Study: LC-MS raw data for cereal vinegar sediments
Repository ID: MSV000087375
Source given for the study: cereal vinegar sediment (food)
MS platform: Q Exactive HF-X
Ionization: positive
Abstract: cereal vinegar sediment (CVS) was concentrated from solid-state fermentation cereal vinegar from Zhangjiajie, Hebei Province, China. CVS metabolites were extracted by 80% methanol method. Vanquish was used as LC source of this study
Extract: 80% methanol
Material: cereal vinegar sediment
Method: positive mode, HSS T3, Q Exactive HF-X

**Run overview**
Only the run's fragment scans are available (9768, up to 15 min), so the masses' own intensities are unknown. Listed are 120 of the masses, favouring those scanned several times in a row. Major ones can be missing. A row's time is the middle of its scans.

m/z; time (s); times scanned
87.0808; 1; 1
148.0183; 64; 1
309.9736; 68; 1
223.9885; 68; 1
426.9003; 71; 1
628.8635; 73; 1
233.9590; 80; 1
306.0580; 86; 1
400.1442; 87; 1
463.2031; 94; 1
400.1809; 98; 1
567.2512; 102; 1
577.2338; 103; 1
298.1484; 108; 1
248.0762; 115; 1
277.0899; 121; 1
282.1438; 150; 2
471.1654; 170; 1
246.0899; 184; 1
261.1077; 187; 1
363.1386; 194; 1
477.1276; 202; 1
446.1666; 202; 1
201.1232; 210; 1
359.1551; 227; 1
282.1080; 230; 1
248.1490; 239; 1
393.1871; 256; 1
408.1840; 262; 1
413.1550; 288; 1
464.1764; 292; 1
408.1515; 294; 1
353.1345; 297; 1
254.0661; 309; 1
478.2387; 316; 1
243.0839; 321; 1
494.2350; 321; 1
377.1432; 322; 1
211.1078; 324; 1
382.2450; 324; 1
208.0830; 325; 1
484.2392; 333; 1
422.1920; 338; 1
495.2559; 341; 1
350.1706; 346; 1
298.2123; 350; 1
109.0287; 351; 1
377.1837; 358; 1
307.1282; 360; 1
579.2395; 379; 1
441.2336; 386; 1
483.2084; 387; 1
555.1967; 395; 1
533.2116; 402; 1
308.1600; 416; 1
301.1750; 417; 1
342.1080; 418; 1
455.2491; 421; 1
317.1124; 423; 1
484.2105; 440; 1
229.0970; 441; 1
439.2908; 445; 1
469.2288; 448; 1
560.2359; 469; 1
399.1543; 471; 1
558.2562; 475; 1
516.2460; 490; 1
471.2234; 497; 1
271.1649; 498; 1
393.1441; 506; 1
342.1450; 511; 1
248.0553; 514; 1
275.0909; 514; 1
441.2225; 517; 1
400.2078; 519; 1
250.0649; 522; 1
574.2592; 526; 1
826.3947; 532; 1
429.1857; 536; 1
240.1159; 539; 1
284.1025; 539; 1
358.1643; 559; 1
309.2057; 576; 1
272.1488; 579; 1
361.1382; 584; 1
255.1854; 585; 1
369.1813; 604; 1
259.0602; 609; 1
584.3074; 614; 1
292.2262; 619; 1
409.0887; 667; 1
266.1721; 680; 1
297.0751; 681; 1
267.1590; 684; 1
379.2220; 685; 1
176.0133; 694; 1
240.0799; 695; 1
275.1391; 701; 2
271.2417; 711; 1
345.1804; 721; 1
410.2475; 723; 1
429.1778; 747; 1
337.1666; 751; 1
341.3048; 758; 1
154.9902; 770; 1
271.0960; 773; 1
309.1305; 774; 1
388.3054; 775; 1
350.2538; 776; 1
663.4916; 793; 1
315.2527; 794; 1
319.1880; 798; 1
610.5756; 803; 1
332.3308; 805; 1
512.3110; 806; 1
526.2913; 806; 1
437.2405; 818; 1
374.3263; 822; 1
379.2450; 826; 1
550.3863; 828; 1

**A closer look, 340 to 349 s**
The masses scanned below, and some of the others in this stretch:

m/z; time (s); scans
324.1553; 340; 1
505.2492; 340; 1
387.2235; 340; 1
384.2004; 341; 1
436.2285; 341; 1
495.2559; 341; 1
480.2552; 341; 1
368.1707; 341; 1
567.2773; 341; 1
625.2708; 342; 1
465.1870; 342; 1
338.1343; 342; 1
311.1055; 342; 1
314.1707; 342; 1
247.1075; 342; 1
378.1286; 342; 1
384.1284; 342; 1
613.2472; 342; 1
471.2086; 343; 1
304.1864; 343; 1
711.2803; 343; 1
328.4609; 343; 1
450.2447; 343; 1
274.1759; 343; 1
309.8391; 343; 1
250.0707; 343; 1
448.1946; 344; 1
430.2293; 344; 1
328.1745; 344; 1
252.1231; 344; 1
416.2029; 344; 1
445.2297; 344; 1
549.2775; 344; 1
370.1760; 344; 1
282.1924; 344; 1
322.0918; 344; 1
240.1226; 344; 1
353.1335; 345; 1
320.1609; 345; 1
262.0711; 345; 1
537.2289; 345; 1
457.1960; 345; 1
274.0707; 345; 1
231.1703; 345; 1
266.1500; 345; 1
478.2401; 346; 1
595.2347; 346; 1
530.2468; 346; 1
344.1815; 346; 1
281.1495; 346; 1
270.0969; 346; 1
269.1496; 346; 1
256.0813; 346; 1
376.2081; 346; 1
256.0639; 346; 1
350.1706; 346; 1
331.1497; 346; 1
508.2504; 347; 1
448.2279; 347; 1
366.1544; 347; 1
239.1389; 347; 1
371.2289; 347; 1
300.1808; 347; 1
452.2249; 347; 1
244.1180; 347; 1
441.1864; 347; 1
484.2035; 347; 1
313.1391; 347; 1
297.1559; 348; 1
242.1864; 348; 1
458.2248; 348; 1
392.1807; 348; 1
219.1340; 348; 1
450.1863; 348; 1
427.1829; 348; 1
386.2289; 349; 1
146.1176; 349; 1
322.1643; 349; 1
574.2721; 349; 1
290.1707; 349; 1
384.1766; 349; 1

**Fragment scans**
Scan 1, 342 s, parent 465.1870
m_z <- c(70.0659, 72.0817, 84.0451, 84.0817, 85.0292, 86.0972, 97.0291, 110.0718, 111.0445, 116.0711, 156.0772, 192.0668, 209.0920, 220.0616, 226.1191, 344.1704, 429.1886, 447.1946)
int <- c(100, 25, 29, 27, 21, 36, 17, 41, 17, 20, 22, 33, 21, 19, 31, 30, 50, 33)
By mass alone: 156.0772 C6H10N3O2+, 116.0711 C5H10NO2+, 111.0445 C6H7O2+, 110.0718 C5H8N3+, 97.0291 C5H5O2+, 86.0972 C5H12N+, 85.0292 C4H5O2+, 84.0451 C4H6NO+, 70.0659 C4H8N+.

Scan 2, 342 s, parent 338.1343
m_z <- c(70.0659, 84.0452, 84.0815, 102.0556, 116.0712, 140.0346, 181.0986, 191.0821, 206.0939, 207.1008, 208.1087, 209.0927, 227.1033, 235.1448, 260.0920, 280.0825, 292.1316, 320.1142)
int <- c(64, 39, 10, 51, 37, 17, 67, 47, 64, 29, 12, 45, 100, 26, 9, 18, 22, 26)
The ion is C15H20N3O6+. Estimated probability 0.98.
Peak formulas, by exact mass: 70.0659 C4H8N+; 84.0452 C4H6NO+; 84.0815 C5H10N+; 102.0556 C4H8NO2+; 116.0712 C5H10NO2+; 140.0346 C6H6NO3+ (loss of C9H14N2O3); 181.0986 C9H13N2O2+ (loss of C6H7NO4); 191.0821 C10H11N2O2+ (loss of C5H9NO4); 206.0939 C10H12N3O2+ (loss of C5H8O4); 207.1008 C10H13N3O2+•; 208.1087 C10H14N3O2+ (loss of C5H6O4); 209.0927 C10H13N2O3+ (loss of C5H7NO3); 227.1033 C10H15N2O4+ (loss of C5H5NO2); 235.1448 C13H19N2O2+ (loss of C2HNO4); 260.0920 C14H14NO4+ (loss of CH6N2O2); 280.0825 C13H14NO6+ (loss of C2H6N2)

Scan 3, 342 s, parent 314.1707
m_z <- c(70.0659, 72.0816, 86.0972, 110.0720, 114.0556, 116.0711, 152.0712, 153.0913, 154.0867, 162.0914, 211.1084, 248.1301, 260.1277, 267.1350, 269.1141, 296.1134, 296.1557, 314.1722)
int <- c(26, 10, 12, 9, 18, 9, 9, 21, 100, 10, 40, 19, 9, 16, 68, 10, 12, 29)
The ion is C14H24N3O5+. Estimated probability 0.95.
Peak formulas, by exact mass: 70.0659 C4H8N+; 72.0816 C4H10N+; 86.0972 C5H12N+; 110.0720 C5H8N3+; 114.0556 C5H8NO2+; 116.0711 C5H10NO2+ (loss of C9H14N2O3); 152.0712 C8H10NO2+ (loss of C6H14N2O3); 153.0913 C9H13O2+ (loss of C5H11N3O3); 154.0867 C8H12NO2+ (loss of C6H12N2O3); 162.0914 C10H12NO+ (loss of C4H12N2O4); 211.1084 C10H15N2O3+ (loss of C4H9NO2); 267.1350 C13H19N2O4+ (loss of CH5NO); 269.1141 C12H17N2O5+ (loss of C2H7N); 314.1722 C14H24N3O5+ precursor

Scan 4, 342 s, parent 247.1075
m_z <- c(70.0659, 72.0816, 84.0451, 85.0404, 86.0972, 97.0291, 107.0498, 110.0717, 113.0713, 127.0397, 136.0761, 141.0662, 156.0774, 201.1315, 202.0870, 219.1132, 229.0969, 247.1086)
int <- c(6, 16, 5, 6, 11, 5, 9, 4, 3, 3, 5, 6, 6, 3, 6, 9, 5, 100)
C13H15N2O3+; most likely C13H14N2O3 as [M+H]+. No structure assigned. Estimated probability 0.71.
Peak formulas, by exact mass: 70.0659 C4H8N+ (loss of C9H7NO3); 72.0816 C4H10N+ (loss of C9H5NO3); 84.0451 C4H6NO+ (loss of C9H9NO2); 85.0404 C3H5N2O+ (loss of C10H10O2); 97.0291 C5H5O2+ (loss of C8H10N2O); 107.0498 C7H7O+ (loss of C6H8N2O2); 113.0713 C5H9N2O+ (loss of C8H6O2); 127.0397 C6H7O3+ (loss of C7H8N2); 136.0761 C8H10NO+ (loss of C5H5NO2); 141.0662 C6H9N2O2+ (loss of C7H6O); 202.0870 C12H12NO2+ (loss of CH3NO); 219.1132 C12H15N2O2+ (loss of CO); 247.1086 C13H15N2O3+ precursor

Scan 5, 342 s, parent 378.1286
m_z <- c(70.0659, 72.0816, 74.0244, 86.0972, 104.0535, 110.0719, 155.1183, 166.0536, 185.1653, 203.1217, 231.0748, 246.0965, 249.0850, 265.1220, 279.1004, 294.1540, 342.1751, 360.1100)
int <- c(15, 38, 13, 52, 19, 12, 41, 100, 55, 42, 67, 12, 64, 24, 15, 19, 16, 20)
By mass alone: 155.1183 C8H15N2O+, 110.0719 C5H8N3+, 86.0972 C5H12N+, 74.0244 C2H4NO2+, 72.0816 C4H10N+, 70.0659 C4H8N+.

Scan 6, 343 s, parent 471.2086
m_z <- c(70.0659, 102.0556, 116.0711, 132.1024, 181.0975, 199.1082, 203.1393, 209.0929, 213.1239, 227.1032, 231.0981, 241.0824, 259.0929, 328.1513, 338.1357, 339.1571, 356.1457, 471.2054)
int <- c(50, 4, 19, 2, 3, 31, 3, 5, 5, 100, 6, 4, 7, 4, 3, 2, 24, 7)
C20H31N4O9+; most likely C20H30N4O9 as [M+H]+. No structure assigned. Estimated probability 1.00. Likely class: Polypeptides.
Peak formulas, by exact mass: 70.0659 C4H8N+; 116.0711 C5H10NO2+; 199.1082 C9H15N2O3+; 209.0929 C10H13N2O3+; 213.1239 C10H17N2O3+; 227.1032 C10H15N2O4+; 231.0981 C9H15N2O5+; 259.0929 C10H15N2O6+; 356.1457 C15H22N3O7+ (loss of C5H9NO2); 471.2054 C20H31N4O9+ precursor

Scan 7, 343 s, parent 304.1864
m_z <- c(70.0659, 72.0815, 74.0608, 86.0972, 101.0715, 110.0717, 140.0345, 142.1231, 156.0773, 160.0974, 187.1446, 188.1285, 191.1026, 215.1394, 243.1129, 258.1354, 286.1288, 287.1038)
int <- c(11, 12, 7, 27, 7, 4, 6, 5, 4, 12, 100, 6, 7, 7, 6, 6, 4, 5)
C13H26N3O5+; most likely C13H25N3O5 as [M+H]+. No structure assigned. Estimated probability 0.95. Likely class: Polypeptides.
Peak formulas, by exact mass: 70.0659 C4H8N+; 72.0815 C4H10N+; 74.0608 C3H8NO+; 86.0972 C5H12N+; 101.0715 C4H9N2O+; 110.0717 C5H8N3+ (loss of C8H18O5); 140.0345 C6H6NO3+; 142.1231 C8H16NO+ (loss of C5H10N2O4); 160.0974 C7H14NO3+ (loss of C6H12N2O2); 187.1446 C9H19N2O2+ (loss of C4H7NO3); 188.1285 C9H18NO3+ (loss of C4H8N2O2); 191.1026 C7H15N2O4+ (loss of C6H11NO); 215.1394 C10H19N2O3+ (loss of C3H7NO2); 258.1354 C12H20NO5+ (loss of CH6N2)
Possible structures for C13H25N3O5 [M+H]+ (probability): 0.29 Thr-Leu-Ala, CC(C)CC(NC(=O)C(N)C(C)O)C(=O)NC(C)C(=O)O; 0.12 Thr-Ile-Ala, CCC(C)C(NC(=O)C(N)C(C)O)C(=O)NC(C)C(=O)O; 0.59 something else

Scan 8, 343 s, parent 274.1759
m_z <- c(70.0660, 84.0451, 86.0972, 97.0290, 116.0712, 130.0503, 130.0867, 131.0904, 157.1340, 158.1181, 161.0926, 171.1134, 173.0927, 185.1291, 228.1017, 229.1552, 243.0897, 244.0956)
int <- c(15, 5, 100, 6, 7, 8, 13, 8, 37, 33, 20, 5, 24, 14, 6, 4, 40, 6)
C12H24N3O4+; most likely C12H23N3O4 as [M+H]+. No structure assigned. Estimated probability 0.98.
Peak formulas, by exact mass: 70.0660 C4H8N+; 84.0451 C4H6NO+ (loss of C8H18N2O3); 86.0972 C5H12N+ (loss of C7H12N2O4); 97.0290 C5H5O2+ (loss of C7H19N3O2); 116.0712 C5H10NO2+ (loss of C7H14N2O2); 130.0503 C5H8NO3+ (loss of C7H16N2O); 130.0867 C6H12NO2+ (loss of C6H12N2O2); 157.1340 C8H17N2O+ (loss of C4H7NO3); 158.1181 C8H16NO2+ (loss of C4H8N2O2); 161.0926 C6H13N2O3+ (loss of C6H11NO); 171.1134 C8H15N2O2+ (loss of C4H9NO2); 173.0927 C7H13N2O3+ (loss of C5H11NO); 185.1291 C9H17N2O2+ (loss of C3H7NO2); 229.1552 C11H21N2O3+ (loss of CH3NO)

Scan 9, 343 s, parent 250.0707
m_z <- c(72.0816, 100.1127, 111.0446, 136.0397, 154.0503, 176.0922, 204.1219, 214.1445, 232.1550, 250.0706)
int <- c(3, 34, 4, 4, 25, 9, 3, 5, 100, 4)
By mass alone: 154.0503 C7H8NO3+.

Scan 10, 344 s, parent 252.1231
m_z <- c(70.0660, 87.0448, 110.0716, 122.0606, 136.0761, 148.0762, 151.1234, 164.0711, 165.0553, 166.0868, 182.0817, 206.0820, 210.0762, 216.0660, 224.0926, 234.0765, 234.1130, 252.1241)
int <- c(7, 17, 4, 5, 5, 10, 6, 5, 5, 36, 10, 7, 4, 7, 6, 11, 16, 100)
The ion is C13H18NO4+. Estimated probability 1.00.
Peak formulas, by exact mass: 70.0660 C4H8N+ (loss of C9H10O4); 87.0448 C4H7O2+ (loss of C9H11NO2); 122.0606 C7H8NO+ (loss of C6H10O3); 136.0761 C8H10NO+ (loss of C5H8O3); 148.0762 C9H10NO+ (loss of C4H8O3); 164.0711 C9H10NO2+ (loss of C4H8O2); 165.0553 C9H9O3+ (loss of C4H9NO); 166.0868 C9H12NO2+ (loss of C4H6O2); 182.0817 C9H12NO3+ (loss of C4H6O); 206.0820 C11H12NO3+ (loss of C2H6O); 210.0762 C10H12NO4+ (loss of C3H6); 224.0926 C11H14NO4+ (loss of C2H4); 234.1130 C13H16NO3+ (loss of H2O); 252.1241 C13H18NO4+ precursor

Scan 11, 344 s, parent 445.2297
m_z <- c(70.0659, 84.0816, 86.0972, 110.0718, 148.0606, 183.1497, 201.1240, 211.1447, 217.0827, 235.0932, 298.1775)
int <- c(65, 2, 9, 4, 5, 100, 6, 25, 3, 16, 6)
C19H33N4O8+; most likely C19H32N4O8 as [M+H]+. No structure assigned. Estimated probability 0.99. Likely class: Polypeptides.
Peak formulas, by exact mass: 70.0659 C4H8N+; 86.0972 C5H12N+; 110.0718 C5H8N3+; 148.0606 C5H10NO4+; 183.1497 C10H19N2O+; 201.1240 C9H17N2O3+; 211.1447 C11H19N2O2+; 235.0932 C8H15N2O6+; 298.1775 C14H24N3O4+ (loss of C5H9NO4)

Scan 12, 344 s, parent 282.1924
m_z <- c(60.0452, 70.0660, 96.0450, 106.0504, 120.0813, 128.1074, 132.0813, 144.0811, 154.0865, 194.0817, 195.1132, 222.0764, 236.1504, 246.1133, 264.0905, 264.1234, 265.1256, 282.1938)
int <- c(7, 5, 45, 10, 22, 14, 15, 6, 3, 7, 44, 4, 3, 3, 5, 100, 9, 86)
By mass alone: 144.0811 C10H10N+, 106.0504 C3H8NO3+, 70.0660 C4H8N+.

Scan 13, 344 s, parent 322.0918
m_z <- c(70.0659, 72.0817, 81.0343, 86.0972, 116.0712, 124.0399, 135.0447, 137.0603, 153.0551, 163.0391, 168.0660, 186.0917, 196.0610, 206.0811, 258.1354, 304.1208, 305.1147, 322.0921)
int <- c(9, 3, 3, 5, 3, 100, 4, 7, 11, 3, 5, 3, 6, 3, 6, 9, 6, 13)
Best ion formula, uncertain: C15H16NO7+. Estimated probability 0.84.
Peak formulas, by exact mass: 70.0659 C4H8N+; 124.0399 C6H6NO2+ (loss of C9H10O5); 135.0447 C8H7O2+ (loss of C7H9NO5); 137.0603 C8H9O2+ (loss of C7H7NO5); 153.0551 C8H9O3+ (loss of C7H7NO4); 168.0660 C8H10NO3+ (loss of C7H6O4); 196.0610 C9H10NO4+ (loss of C6H6O3); 322.0921 C15H16NO7+ precursor

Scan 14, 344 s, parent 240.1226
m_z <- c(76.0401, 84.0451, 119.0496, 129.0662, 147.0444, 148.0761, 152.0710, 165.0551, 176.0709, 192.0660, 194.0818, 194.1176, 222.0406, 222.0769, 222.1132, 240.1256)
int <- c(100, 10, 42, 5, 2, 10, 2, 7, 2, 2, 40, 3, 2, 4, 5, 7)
C12H18NO4+; most likely C12H17NO4 as [M+H]+. No structure assigned. Estimated probability 0.87. Likely class: Carboxylic acids and derivatives.
Peak formulas, by exact mass: 76.0401 C2H6NO2+ (loss of C10H12O2); 84.0451 C4H6NO+ (loss of C8H12O3); 119.0496 C8H7O+ (loss of C4H11NO3); 148.0761 C9H10NO+ (loss of C3H8O3); 165.0551 C9H9O3+ (loss of C3H9NO); 194.0818 C10H12NO3+ (loss of C2H6O); 222.1132 C12H16NO3+ (loss of H2O); 240.1256 C12H18NO4+ precursor

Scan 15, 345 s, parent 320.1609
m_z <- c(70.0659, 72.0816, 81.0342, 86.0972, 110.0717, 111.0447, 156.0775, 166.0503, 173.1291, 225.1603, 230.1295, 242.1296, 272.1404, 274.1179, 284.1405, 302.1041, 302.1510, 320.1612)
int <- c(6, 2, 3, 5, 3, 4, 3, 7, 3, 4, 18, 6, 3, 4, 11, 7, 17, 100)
Candidate ion formulas, none certain: C16H22N3O4+, score 0.62. The first would be C16H21N3O4 as [M+H]+. Assuming C16H22N3O4+: fragments: 302.1510 C16H20N3O3+, 284.1405 C16H18N3O2+, 272.1404 C15H18N3O2+, 242.1296 C14H16N3O+, 230.1295 C13H16N3O+, 173.1291 C8H17N2O2+, 166.0503 C8H8NO3+, 156.0775 C6H10N3O2+, 111.0447 C6H7O2+, 110.0717 C5H8N3+, 86.0972 C5H12N+, 81.0342 C5H5O+, 72.0816 C4H10N+, 70.0659 C4H8N+. Losses from the precursor: H2O to 302.1510, 2 H2O to 284.1405.

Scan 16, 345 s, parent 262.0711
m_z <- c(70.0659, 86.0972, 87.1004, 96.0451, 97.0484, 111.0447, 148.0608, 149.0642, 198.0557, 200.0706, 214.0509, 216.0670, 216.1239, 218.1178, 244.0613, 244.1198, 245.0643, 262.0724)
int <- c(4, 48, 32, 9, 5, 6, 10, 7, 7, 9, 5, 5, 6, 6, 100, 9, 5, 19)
C13H12NO5+; most likely C13H11NO5 as [M+H]+. No structure assigned. Estimated probability 0.95.
Peak formulas, by exact mass: 96.0451 C5H6NO+ (loss of C8H6O4); 111.0447 C6H7O2+ (loss of C7H5NO3); 198.0557 C12H8NO2+ (loss of CH2O2 + H2O); 200.0706 C12H10NO2+ (loss of CH2O3); 214.0509 C12H8NO3+ (loss of CH4O2); 216.0670 C12H10NO3+ (loss of CH2O2); 244.0613 C13H10NO4+ (loss of H2O); 262.0724 C13H12NO5+ precursor

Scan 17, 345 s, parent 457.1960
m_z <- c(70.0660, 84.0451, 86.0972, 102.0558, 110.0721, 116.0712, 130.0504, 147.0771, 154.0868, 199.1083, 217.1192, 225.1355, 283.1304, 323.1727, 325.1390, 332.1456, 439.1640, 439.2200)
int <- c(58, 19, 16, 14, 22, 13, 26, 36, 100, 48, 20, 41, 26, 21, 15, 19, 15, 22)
By mass alone: 154.0868 C8H12NO2+, 147.0771 C5H11N2O3+, 130.0504 C5H8NO3+, 116.0712 C5H10NO2+, 110.0721 C5H8N3+, 102.0558 C4H8NO2+, 86.0972 C5H12N+, 84.0451 C4H6NO+.

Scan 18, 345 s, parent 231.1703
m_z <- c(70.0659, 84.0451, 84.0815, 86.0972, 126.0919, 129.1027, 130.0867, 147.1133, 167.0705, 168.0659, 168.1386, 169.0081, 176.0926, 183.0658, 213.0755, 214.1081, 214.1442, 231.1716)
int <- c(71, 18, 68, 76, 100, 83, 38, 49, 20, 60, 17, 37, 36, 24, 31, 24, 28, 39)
The ion is C11H23N2O3+. Estimated probability 0.99. Likely class: Carboxylic acids and derivatives.
Peak formulas, by exact mass: 70.0659 C4H8N+ (loss of C7H15NO3); 84.0451 C4H6NO+ (loss of C7H17NO2); 84.0815 C5H10N+ (loss of C6H13NO3); 86.0972 C5H12N+ (loss of C6H11NO3); 126.0919 C7H12NO+ (loss of C4H11NO2); 129.1027 C6H13N2O+ (loss of C5H10O2); 130.0867 C6H12NO2+ (loss of C5H11NO); 147.1133 C6H15N2O2+ (loss of C5H8O); 168.1386 C10H18NO+ (loss of CH5NO2); 214.1442 C11H20NO3+ (loss of NH3); 231.1716 C11H23N2O3+ precursor

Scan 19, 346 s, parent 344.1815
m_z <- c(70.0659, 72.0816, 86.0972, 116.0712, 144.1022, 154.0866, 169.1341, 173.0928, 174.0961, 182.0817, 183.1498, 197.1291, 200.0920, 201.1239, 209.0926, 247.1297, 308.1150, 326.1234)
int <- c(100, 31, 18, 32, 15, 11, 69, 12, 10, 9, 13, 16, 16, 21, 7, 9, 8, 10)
Tentatively Pro-Val-Glu, CC(C)C(NC(=O)C1CCCN1)C(=O)NC(CCC(=O)O)C(=O)O or a related isomer (C15H25N3O6, [M+H]+). Estimated probability 0.51.
Peak formulas, by exact mass: 70.0659 C4H8N+; 72.0816 C4H10N+; 86.0972 C5H12N+; 116.0712 C5H10NO2+; 144.1022 C7H14NO2+; 154.0866 C8H12NO2+ (loss of C7H14N2O4); 169.1341 C9H17N2O+ (loss of C6H9NO5); 173.0928 C7H13N2O3+ (loss of C8H13NO3); 182.0817 C9H12NO3+ (loss of C6H14N2O3); 183.1498 C10H19N2O+ (loss of C5H7NO5); 197.1291 C10H17N2O2+ (loss of C5H9NO4); 200.0920 C9H14NO4+ (loss of C6H12N2O2); 201.1239 C9H17N2O3+ (loss of C6H9NO3); 209.0926 C10H13N2O3+ (loss of C5H13NO3); 247.1297 C10H19N2O5+ (loss of C5H7NO)

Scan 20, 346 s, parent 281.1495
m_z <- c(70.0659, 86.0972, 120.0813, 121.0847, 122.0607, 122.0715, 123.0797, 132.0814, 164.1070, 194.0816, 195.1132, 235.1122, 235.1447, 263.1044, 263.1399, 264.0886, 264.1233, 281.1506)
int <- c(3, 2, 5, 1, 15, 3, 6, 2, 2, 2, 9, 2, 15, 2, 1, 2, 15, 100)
The ion is C14H21N2O4+. Estimated probability 0.99. Likely class: Carboxylic acids and derivatives.
Peak formulas, by exact mass: 70.0659 C4H8N+; 86.0972 C5H12N+ (loss of C9H9NO4); 120.0813 C8H10N+ (loss of C6H11NO4); 122.0607 C7H8NO+ (loss of C7H13NO3); 132.0814 C9H10N+ (loss of C5H11NO4); 164.1070 C10H14NO+ (loss of C4H7NO3); 194.0816 C10H12NO3+ (loss of C4H9NO); 195.1132 C10H15N2O2+ (loss of C4H6O2); 235.1447 C13H19N2O2+ (loss of CH2O2); 263.1399 C14H19N2O3+ (loss of H2O); 264.1233 C14H18NO4+ (loss of NH3); 281.1506 C14H21N2O4+ precursor

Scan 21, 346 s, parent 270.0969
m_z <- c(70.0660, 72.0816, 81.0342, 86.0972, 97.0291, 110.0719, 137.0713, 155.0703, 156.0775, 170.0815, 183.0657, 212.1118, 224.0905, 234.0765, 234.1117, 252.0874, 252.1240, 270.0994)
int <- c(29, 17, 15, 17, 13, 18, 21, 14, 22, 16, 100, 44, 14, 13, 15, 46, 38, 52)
The ion is C12H16NO6+. This ion alone may not settle the call. Estimated probability 0.90.
Peak formulas, by exact mass: 70.0660 C4H8N+; 72.0816 C4H10N+ (loss of C8H6O6); 81.0342 C5H5O+ (loss of C7H11NO5); 86.0972 C5H12N+ (loss of C7H4O6); 97.0291 C5H5O2+ (loss of C7H11NO4); 155.0703 C8H11O3+ (loss of C4H5NO3); 170.0815 C8H12NO3+ (loss of C4H4O3); 183.0657 C9H11O4+ (loss of C3H5NO2); 234.0765 C12H12NO4+ (loss of 2 H2O); 252.0874 C12H14NO5+ (loss of H2O); 270.0994 C12H16NO6+ precursor

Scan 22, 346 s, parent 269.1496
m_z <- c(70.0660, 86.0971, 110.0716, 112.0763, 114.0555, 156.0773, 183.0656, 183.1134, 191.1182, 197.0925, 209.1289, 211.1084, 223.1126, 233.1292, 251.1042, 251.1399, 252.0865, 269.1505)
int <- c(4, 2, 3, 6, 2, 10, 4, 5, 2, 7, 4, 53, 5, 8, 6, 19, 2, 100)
The ion is C13H21N2O4+. Estimated probability 1.00.
Peak formulas, by exact mass: 70.0660 C4H8N+ (loss of C9H13NO4); 86.0971 C5H12N+ (loss of C8H9NO4); 112.0763 C6H10NO+ (loss of C7H11NO3); 114.0555 C5H8NO2+ (loss of C8H13NO2); 183.0656 C9H11O4+ (loss of C4H10N2); 183.1134 C9H15N2O2+ (loss of C4H6O2); 191.1182 C11H15N2O+ (loss of C2H6O3); 197.0925 C9H13N2O3+ (loss of C4H8O); 209.1289 C11H17N2O2+ (loss of C2H4O2); 211.1084 C10H15N2O3+ (loss of C3H6O); 233.1292 C13H17N2O2+ (loss of 2 H2O); 251.1399 C13H19N2O3+ (loss of H2O); 269.1505 C13H21N2O4+ precursor

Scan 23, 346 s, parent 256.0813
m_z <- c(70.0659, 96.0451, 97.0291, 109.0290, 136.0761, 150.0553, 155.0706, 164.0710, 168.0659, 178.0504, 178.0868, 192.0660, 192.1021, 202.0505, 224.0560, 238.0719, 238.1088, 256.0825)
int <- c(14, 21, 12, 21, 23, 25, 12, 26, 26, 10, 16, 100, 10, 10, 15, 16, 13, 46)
The ion is C11H14NO6+. Estimated probability 1.00.
Peak formulas, by exact mass: 70.0659 C4H8N+ (loss of C7H6O6); 96.0451 C5H6NO+ (loss of C6H8O5); 97.0291 C5H5O2+ (loss of C6H9NO4); 109.0290 C6H5O2+ (loss of C5H9NO4); 136.0761 C8H10NO+ (loss of C3H4O5); 150.0553 C8H8NO2+ (loss of C3H6O4); 155.0706 C8H11O3+ (loss of C3H3NO3); 164.0710 C9H10NO2+ (loss of C2H4O4); 168.0659 C8H10NO3+ (loss of C3H4O3); 178.0504 C9H8NO3+ (loss of C2H6O3); 178.0868 C10H12NO2+ (loss of CH2O4); 192.0660 C10H10NO3+ (loss of CH2O2 + H2O); 202.0505 C11H8NO3+ (loss of 3 H2O); 224.0560 C10H10NO5+ (loss of CH4O); 238.0719 C11H12NO5+ (loss of H2O); 256.0825 C11H14NO6+ precursor

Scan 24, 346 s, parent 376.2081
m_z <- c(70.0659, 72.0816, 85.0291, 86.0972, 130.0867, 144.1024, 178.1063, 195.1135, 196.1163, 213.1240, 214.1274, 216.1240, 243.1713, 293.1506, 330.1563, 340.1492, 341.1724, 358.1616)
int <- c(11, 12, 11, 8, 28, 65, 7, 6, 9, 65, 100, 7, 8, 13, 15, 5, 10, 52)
Losses from the precursor: H2O + NH3 to 341.1724. By mass alone: 144.1024 C7H14NO2+, 130.0867 C6H12NO2+, 86.0972 C5H12N+, 85.0291 C4H5O2+, 72.0816 C4H10N+, 70.0659 C4H8N+.

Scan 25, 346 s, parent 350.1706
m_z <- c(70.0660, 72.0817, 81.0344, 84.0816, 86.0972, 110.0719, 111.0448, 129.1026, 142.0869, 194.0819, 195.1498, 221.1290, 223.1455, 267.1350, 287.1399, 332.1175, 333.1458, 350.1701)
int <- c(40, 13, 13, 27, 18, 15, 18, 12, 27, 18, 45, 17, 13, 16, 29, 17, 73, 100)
Losses from the precursor: NH3 to 333.1458, C5H7NO3 to 221.1290. By mass alone: 142.0869 C7H12NO2+, 129.1026 C6H13N2O+, 111.0448 C6H7O2+, 110.0719 C5H8N3+, 86.0972 C5H12N+, 84.0816 C5H10N+.

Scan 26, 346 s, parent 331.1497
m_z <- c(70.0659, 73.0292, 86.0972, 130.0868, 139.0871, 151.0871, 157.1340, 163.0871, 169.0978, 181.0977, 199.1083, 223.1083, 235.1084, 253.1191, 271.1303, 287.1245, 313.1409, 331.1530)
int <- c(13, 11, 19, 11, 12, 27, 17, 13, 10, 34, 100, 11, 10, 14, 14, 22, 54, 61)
C14H23N2O7+; most likely C14H22N2O7 as [M+H]+. No structure assigned. Estimated probability 0.96.
Peak formulas, by exact mass: 70.0659 C4H8N+; 73.0292 C3H5O2+; 86.0972 C5H12N+; 130.0868 C6H12NO2+; 139.0871 C7H11N2O+ (loss of C7H12O6); 151.0871 C8H11N2O+ (loss of C6H12O6); 157.1340 C8H17N2O+ (loss of C6H6O6); 163.0871 C9H11N2O+ (loss of C5H12O6); 169.0978 C8H13N2O2+ (loss of C6H10O5); 181.0977 C9H13N2O2+ (loss of C5H10O5); 199.1083 C9H15N2O3+ (loss of C5H8O4); 223.1083 C11H15N2O3+ (loss of C3H8O4); 235.1084 C12H15N2O3+; 253.1191 C12H17N2O4+ (loss of C2H6O3); 271.1303 C12H19N2O5+ (loss of C2H4O2); 287.1245 C12H19N2O6+ (loss of C2H4O); 313.1409 C14H21N2O6+ (loss of H2O); 331.1530 C14H23N2O7+ precursor

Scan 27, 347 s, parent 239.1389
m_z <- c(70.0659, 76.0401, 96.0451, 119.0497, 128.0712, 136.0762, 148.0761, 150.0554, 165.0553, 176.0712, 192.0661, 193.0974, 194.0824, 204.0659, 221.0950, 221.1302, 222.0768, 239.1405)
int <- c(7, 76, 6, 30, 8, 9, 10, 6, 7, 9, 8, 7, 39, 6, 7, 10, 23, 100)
Best ion formula, uncertain: C12H19N2O3+. Estimated probability 0.72.
Peak formulas, by exact mass: 70.0659 C4H8N+ (loss of C8H11NO3); 76.0401 C2H6NO2+ (loss of C10H13NO); 96.0451 C5H6NO+ (loss of C7H13NO2); 119.0497 C8H7O+ (loss of C4H12N2O2); 128.0712 C6H10NO2+ (loss of C6H9NO); 136.0762 C8H10NO+ (loss of C4H9NO2); 148.0761 C9H10NO+ (loss of C3H9NO2); 150.0554 C8H8NO2+ (loss of C4H11NO); 165.0553 C9H9O3+ (loss of C3H10N2); 176.0712 C10H10NO2+; 193.0974 C10H13N2O2+ (loss of C2H6O); 194.0824 C10H12NO3+ (loss of C2H7N); 221.1302 C12H17N2O2+ (loss of H2O); 239.1405 C12H19N2O3+ precursor

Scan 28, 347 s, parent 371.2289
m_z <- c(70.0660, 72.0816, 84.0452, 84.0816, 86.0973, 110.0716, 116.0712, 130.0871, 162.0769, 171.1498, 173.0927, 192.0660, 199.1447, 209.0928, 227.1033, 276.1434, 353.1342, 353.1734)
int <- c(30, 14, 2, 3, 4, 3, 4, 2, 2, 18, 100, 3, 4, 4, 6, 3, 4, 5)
C17H31N4O5+; most likely C17H30N4O5 as [M+H]+. No structure assigned. Estimated probability 0.99.
Peak formulas, by exact mass: 70.0660 C4H8N+; 72.0816 C4H10N+; 86.0973 C5H12N+; 171.1498 C9H19N2O+; 173.0927 C7H13N2O3+ (loss of C10H18N2O2); 209.0928 C10H13N2O3+ (loss of C7H18N2O2); 227.1033 C10H15N2O4+ (loss of C7H16N2O)

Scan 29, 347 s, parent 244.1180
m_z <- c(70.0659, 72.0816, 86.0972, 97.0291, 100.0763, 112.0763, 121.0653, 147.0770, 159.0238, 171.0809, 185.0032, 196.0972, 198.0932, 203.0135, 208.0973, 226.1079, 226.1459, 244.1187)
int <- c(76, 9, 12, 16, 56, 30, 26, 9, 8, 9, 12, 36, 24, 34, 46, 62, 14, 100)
Best ion formula, uncertain: C11H18NO5+. Estimated probability 0.84.
Peak formulas, by exact mass: 70.0659 C4H8N+ (loss of C7H10O5); 72.0816 C4H10N+ (loss of C7H8O5); 86.0972 C5H12N+ (loss of C6H6O5); 97.0291 C5H5O2+ (loss of C6H13NO3); 100.0763 C5H10NO+ (loss of C6H8O4); 112.0763 C6H10NO+ (loss of C5H8O4); 121.0653 C8H9O+ (loss of C3H9NO4); 196.0972 C10H14NO3+ (loss of CH4O2); 208.0973 C11H14NO3+ (loss of 2 H2O); 226.1079 C11H16NO4+ (loss of H2O); 244.1187 C11H18NO5+ precursor

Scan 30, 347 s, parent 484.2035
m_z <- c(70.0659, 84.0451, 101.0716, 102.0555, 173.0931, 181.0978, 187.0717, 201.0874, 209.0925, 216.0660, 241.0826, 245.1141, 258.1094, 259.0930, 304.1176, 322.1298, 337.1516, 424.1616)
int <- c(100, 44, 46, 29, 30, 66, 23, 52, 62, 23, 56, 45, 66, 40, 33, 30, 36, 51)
C20H30N5O9+; most likely C20H29N5O9 as [M+H]+. No structure assigned. Estimated probability 0.95. Likely class: Polypeptides.
Peak formulas, by exact mass: 70.0659 C4H8N+; 84.0451 C4H6NO+; 101.0716 C4H9N2O+; 102.0555 C4H8NO2+; 173.0931 C7H13N2O3+; 181.0978 C9H13N2O2+; 187.0717 C7H11N2O4+; 201.0874 C8H13N2O4+; 209.0925 C10H13N2O3+; 216.0660 C12H10NO3+; 241.0826 C10H13N2O5+; 245.1141 C10H17N2O5+; 258.1094 C10H16N3O5+; 259.0930 C10H15N2O6+; 322.1298 C16H20NO6+ (loss of C4H10N4O3)

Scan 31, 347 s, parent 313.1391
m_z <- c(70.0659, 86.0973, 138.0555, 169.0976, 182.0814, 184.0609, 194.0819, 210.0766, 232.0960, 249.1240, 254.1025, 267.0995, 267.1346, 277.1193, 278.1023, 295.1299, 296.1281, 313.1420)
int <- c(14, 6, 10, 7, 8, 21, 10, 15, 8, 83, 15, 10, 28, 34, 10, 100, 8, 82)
The ion is C14H21N2O6+. Estimated probability 1.00.
Peak formulas, by exact mass: 70.0659 C4H8N+; 86.0973 C5H12N+; 138.0555 C7H8NO2+ (loss of C7H13NO4); 169.0976 C8H13N2O2+ (loss of C6H8O4); 182.0814 C9H12NO3+ (loss of C5H9NO3); 184.0609 C8H10NO4+ (loss of C6H11NO2); 194.0819 C10H12NO3+ (loss of C4H9NO3); 210.0766 C10H12NO4+ (loss of C4H9NO2); 249.1240 C13H17N2O3+ (loss of CH2O2 + H2O); 254.1025 C12H16NO5+ (loss of C2H5NO); 267.0995 C12H15N2O5+ (loss of C2H6O); 267.1346 C13H19N2O4+ (loss of CH2O2); 277.1193 C14H17N2O4+ (loss of 2 H2O); 295.1299 C14H19N2O5+ (loss of H2O); 313.1420 C14H21N2O6+ precursor

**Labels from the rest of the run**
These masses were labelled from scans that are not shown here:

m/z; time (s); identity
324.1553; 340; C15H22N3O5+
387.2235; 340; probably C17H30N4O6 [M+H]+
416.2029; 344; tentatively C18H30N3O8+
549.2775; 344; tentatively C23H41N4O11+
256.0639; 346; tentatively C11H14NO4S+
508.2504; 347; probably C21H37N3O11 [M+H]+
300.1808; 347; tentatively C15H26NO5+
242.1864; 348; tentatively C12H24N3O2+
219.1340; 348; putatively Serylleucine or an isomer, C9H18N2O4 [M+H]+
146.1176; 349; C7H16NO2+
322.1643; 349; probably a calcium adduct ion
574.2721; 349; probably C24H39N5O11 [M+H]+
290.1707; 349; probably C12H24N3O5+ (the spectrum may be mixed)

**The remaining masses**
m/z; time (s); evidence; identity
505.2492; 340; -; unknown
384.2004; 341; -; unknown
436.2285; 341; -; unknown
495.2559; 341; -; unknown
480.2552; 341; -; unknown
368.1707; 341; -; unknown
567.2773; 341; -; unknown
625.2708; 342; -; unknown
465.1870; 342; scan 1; unknown
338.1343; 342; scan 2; C15H20N3O6+
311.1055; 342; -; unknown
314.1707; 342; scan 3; C14H24N3O5+
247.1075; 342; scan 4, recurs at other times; probably C13H14N2O3 [M+H]+ (perhaps background, or a peak's tail)
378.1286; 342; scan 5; unknown
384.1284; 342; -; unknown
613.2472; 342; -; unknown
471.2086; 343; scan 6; probably C20H30N4O9 [M+H]+
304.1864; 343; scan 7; probably C13H25N3O5 [M+H]+
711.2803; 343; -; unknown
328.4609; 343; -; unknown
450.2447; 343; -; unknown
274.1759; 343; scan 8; probably C12H23N3O4 [M+H]+
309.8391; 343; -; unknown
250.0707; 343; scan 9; unknown
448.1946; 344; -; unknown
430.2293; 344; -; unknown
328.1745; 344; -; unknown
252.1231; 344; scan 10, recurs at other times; C13H18NO4+ (perhaps background, or a peak's tail)
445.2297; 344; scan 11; probably C19H32N4O8 [M+H]+
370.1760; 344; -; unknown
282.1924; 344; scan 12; unknown
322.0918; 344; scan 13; tentatively C15H16NO7+
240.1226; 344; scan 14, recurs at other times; probably C12H17NO4 [M+H]+ (perhaps background, or a peak's tail)
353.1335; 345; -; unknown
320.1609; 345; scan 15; unknown
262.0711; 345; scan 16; probably C13H11NO5 [M+H]+
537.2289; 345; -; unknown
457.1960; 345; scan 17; unknown
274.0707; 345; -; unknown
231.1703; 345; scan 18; C11H23N2O3+
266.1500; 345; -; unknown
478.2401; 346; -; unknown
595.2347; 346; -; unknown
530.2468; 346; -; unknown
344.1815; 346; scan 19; tentatively Pro-Val-Glu or an isomer, C15H25N3O6 [M+H]+
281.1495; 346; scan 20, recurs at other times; C14H21N2O4+ (perhaps background, or a peak's tail)
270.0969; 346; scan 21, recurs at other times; probably C12H16NO6+ (perhaps background, or a peak's tail)
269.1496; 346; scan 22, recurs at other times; C13H21N2O4+ (perhaps background, or a peak's tail)
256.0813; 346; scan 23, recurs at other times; C11H14NO6+ (perhaps background, or a peak's tail)
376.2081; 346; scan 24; unknown
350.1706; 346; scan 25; unknown
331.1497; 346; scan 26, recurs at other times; probably C14H22N2O7 [M+H]+ (perhaps background, or a peak's tail)
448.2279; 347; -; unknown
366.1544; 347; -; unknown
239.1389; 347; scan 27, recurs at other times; tentatively C12H19N2O3+ (perhaps background, or a peak's tail)
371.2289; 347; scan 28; probably C17H30N4O5 [M+H]+
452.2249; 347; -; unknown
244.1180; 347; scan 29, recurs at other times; tentatively C11H18NO5+ (perhaps background, or a peak's tail)
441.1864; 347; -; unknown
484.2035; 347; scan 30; probably C20H29N5O9 [M+H]+
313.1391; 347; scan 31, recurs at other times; C14H21N2O6+ (perhaps background, or a peak's tail)
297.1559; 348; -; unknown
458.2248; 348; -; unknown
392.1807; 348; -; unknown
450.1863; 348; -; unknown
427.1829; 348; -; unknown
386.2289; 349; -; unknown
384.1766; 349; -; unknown